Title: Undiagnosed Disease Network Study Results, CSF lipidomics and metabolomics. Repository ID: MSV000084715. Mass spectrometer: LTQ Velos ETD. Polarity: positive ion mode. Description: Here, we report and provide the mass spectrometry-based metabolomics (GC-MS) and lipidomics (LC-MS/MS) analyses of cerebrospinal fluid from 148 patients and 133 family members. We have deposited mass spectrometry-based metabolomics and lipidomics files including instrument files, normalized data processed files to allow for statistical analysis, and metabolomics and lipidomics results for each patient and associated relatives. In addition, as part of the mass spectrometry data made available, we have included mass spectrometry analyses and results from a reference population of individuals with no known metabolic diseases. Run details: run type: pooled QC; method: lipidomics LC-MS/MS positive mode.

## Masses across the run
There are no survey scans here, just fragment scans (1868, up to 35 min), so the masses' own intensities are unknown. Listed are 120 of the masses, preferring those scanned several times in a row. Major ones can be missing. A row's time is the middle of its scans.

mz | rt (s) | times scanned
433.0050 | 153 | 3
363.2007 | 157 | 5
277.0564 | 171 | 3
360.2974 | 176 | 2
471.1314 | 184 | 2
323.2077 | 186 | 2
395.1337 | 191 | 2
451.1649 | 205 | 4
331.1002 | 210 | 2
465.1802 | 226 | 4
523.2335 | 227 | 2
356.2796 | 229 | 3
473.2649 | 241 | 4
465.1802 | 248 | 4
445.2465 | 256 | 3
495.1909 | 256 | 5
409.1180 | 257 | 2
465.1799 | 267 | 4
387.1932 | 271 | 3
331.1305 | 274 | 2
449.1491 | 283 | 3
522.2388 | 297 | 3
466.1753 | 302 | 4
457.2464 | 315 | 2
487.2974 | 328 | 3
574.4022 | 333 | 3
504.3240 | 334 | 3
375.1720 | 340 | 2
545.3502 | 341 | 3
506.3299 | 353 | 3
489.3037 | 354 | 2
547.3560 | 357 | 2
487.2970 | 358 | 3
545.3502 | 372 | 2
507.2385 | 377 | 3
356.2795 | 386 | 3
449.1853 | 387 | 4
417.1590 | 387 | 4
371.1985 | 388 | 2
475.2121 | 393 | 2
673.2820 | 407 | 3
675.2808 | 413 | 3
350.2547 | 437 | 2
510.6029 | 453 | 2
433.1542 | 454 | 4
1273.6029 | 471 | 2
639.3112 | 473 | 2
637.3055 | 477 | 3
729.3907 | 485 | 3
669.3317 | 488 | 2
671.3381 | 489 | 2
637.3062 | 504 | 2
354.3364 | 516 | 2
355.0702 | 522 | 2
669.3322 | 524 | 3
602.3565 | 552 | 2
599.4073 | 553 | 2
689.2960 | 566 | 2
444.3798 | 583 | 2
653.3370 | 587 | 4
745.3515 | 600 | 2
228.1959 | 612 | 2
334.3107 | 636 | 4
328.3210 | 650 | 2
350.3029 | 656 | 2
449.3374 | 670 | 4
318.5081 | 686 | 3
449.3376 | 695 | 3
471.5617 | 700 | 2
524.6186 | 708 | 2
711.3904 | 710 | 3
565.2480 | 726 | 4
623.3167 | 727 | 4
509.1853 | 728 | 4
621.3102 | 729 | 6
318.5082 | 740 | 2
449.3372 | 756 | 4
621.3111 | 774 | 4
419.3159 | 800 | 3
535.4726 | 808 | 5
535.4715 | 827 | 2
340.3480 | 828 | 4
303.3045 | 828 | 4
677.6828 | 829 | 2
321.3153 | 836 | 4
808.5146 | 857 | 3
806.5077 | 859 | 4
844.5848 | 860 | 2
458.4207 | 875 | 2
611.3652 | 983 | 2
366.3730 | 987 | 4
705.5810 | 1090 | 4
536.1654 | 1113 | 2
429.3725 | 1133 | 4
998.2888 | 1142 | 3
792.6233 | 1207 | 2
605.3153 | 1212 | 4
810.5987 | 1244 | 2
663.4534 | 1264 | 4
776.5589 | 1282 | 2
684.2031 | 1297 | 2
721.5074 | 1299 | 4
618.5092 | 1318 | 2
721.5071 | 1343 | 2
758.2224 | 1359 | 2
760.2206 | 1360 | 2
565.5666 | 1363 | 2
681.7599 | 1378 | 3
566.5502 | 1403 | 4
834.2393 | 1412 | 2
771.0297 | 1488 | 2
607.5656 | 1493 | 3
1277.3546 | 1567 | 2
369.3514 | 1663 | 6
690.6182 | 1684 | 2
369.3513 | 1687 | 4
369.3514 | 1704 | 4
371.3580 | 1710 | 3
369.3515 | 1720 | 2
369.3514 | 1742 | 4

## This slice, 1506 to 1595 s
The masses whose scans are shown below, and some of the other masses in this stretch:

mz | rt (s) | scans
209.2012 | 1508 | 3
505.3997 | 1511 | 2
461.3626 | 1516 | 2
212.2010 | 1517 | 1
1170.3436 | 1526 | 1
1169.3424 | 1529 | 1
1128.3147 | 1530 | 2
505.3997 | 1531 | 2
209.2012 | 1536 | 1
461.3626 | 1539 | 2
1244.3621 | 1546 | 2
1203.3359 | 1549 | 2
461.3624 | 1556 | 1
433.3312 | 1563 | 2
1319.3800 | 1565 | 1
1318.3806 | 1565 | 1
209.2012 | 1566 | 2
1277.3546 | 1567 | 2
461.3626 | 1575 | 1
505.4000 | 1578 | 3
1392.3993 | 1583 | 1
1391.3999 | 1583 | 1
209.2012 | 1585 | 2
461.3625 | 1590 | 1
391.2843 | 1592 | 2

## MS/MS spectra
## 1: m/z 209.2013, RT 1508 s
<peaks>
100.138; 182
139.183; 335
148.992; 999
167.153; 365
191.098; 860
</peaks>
Ion formula C13H25N2+; adduct and structure open. A better scan would help confirm this. Much of the strong signal is not assigned to this ion.

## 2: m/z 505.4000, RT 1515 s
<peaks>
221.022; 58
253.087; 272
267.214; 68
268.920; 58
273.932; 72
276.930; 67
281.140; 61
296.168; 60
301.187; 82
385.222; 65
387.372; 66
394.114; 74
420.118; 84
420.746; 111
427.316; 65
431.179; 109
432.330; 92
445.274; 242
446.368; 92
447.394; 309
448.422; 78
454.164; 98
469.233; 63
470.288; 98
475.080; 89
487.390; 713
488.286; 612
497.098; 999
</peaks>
Likely siloxane background ion. A better scan would help confirm this.

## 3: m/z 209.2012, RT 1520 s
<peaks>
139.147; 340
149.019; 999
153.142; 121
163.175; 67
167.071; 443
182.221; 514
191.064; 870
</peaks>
Ion formula C13H25N2+; adduct and structure open. A better scan would help confirm this. Much of the strong signal is not assigned to this ion.

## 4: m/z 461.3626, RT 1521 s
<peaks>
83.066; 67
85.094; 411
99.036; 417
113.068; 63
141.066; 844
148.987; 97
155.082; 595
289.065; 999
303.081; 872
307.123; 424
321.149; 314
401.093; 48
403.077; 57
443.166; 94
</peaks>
Ion formula C29H49O4+; adduct and structure open. A better scan would help confirm this. Much of the strong signal is not assigned to this ion.

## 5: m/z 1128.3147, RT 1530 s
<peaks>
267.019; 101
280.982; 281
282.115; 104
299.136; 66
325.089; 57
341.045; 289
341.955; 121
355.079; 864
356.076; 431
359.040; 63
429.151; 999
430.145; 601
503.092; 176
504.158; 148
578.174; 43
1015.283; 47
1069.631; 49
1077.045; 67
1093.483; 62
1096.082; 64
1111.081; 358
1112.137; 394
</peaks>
Likely siloxane background ion. A better scan would help confirm this.

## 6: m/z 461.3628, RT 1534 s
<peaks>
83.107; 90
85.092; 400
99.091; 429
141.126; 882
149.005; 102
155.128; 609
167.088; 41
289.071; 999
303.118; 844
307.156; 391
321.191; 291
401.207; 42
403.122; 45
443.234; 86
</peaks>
Ion formula C29H49O4+; adduct and structure open. A better scan would help confirm this. Much of the strong signal is not assigned to this ion.

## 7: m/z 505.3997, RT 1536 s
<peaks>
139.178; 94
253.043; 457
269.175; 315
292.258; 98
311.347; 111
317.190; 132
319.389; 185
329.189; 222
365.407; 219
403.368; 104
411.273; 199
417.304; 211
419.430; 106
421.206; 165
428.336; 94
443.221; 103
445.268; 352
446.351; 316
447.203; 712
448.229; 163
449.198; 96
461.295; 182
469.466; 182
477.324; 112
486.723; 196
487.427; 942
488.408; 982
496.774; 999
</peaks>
Tentative composition C30H53N2O4+. A better scan would help confirm this.

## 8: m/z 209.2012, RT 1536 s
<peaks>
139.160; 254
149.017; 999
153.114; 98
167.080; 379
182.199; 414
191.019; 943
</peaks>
Ion formula C13H25N2+; adduct and structure open. A better scan would help confirm this. Much of the strong signal is not assigned to this ion.

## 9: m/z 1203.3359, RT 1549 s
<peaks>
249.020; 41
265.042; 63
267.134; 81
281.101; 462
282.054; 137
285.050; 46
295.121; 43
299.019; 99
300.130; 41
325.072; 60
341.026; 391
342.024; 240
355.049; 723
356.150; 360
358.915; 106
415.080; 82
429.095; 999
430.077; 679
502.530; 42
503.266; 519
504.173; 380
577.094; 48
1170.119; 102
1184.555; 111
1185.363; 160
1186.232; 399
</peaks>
Likely siloxane background ion. A better scan would help confirm this.

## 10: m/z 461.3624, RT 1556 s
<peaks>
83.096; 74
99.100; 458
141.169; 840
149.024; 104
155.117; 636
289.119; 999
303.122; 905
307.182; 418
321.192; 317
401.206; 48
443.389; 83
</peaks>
Tentative composition C29H49O4+. A better scan would help confirm this. Much of the strong signal is not assigned to this ion.

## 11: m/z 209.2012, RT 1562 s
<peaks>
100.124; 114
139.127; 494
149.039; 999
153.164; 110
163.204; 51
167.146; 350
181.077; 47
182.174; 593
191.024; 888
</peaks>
Ion formula C13H25N2+; adduct and structure open. A better scan would help confirm this. Much of the strong signal is not assigned to this ion.

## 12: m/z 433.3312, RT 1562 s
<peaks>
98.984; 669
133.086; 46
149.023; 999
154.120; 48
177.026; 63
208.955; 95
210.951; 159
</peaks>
Tentative composition C27H45O4+.
Peak formulas, by exact mass:
  149.023 = C8H5O3+
Structure candidates for C27H44O4 [M+H]+, most likely first:
  2-O-decyl 1-O-nonyl benzene-1,2-dicarboxylate, CCCCCCCCCCOC(=O)c1ccccc1C(=O)OCCCCCCCCC (0.16)
  not listed (0.84)

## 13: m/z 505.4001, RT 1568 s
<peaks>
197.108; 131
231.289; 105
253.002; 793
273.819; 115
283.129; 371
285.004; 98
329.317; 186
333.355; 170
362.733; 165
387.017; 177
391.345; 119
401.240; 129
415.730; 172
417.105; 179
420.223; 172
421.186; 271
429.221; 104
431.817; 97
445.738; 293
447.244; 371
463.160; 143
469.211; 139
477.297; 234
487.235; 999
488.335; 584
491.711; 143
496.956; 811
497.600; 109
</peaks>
Likely siloxane background ion. A better scan would help confirm this.

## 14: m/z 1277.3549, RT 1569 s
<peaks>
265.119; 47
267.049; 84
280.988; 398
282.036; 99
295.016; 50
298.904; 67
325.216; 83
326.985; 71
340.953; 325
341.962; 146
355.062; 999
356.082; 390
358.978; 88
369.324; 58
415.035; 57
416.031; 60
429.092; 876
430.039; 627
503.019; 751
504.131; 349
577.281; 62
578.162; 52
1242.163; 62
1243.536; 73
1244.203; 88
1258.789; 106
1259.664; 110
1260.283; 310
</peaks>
Likely siloxane background ion. A better scan would help confirm this.

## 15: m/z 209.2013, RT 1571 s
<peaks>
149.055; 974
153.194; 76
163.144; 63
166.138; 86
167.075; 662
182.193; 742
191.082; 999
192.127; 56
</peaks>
Ion formula C13H25N2+; adduct and structure open. A better scan would help confirm this. Much of the strong signal is not assigned to this ion.

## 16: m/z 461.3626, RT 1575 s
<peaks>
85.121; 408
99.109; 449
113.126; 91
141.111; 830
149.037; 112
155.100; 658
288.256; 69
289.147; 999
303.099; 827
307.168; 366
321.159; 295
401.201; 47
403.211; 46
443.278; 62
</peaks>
Ion formula C29H49O4+; adduct and structure open. A better scan would help confirm this. Much of the strong signal is not assigned to this ion.

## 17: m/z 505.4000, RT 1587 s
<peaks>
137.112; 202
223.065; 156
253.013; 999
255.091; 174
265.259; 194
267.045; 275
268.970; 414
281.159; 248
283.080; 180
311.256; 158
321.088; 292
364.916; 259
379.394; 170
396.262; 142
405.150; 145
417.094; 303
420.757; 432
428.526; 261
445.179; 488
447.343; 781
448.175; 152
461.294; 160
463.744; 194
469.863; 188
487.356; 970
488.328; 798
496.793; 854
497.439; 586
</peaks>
Tentative composition C30H53N2O4+. A better scan would help confirm this.

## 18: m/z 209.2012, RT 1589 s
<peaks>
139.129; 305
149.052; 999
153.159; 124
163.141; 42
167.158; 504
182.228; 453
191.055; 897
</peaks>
Ion formula C13H25N2+; adduct and structure open. A better scan would help confirm this. Much of the strong signal is not assigned to this ion.

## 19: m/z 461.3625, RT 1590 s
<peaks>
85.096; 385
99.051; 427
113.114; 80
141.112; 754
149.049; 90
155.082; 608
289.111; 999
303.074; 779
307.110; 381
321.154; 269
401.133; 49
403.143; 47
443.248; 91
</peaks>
Ion formula C29H49O4+; adduct and structure open. A better scan would help confirm this. Much of the strong signal is not assigned to this ion.

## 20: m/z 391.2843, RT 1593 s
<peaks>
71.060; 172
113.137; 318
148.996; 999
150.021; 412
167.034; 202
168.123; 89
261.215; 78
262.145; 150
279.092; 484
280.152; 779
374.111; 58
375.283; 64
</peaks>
Tentative composition C24H39O4+. Much of the strong signal is not assigned to this ion.

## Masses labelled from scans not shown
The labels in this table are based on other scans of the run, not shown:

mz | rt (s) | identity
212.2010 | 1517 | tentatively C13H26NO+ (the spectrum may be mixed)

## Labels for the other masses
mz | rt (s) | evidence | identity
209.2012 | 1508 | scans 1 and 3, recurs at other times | probably C13H25N2+ (the spectrum may be mixed) (perhaps background, or a peak's tail)
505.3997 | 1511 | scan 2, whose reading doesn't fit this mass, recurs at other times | not assigned (perhaps background, or a peak's tail)
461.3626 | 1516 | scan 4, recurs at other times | probably C29H49O4+ (the spectrum may be mixed) (perhaps background, or a peak's tail)
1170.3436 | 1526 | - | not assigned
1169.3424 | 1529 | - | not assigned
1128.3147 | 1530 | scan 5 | probably a siloxane background ion
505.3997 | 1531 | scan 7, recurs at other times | tentatively C30H53N2O4+ (perhaps background, or a peak's tail)
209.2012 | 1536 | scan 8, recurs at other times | probably C13H25N2+ (the spectrum may be mixed) (perhaps background, or a peak's tail)
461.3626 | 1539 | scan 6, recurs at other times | probably C29H49O4+ (the spectrum may be mixed) (perhaps background, or a peak's tail)
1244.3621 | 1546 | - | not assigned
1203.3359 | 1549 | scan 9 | probably a siloxane background ion
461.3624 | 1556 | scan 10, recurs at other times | tentatively C29H49O4+ (the spectrum may be mixed) (perhaps background, or a peak's tail)
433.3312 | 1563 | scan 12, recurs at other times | tentatively C27H45O4+ (perhaps background, or a peak's tail)
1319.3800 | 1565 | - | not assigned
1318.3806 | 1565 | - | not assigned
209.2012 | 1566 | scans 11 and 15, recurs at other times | probably C13H25N2+ (the spectrum may be mixed) (perhaps background, or a peak's tail)
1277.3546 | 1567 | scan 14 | probably a siloxane background ion
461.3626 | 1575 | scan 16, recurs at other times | probably C29H49O4+ (the spectrum may be mixed) (perhaps background, or a peak's tail)
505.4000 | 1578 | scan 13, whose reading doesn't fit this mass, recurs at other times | not assigned (perhaps background, or a peak's tail)
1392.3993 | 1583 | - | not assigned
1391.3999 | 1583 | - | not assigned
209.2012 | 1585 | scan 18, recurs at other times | probably C13H25N2+ (the spectrum may be mixed) (perhaps background, or a peak's tail)
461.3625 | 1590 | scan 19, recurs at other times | probably C29H49O4+ (the spectrum may be mixed) (perhaps background, or a peak's tail)
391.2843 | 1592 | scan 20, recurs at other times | tentatively C24H39O4+ (the spectrum may be mixed) (perhaps background, or a peak's tail)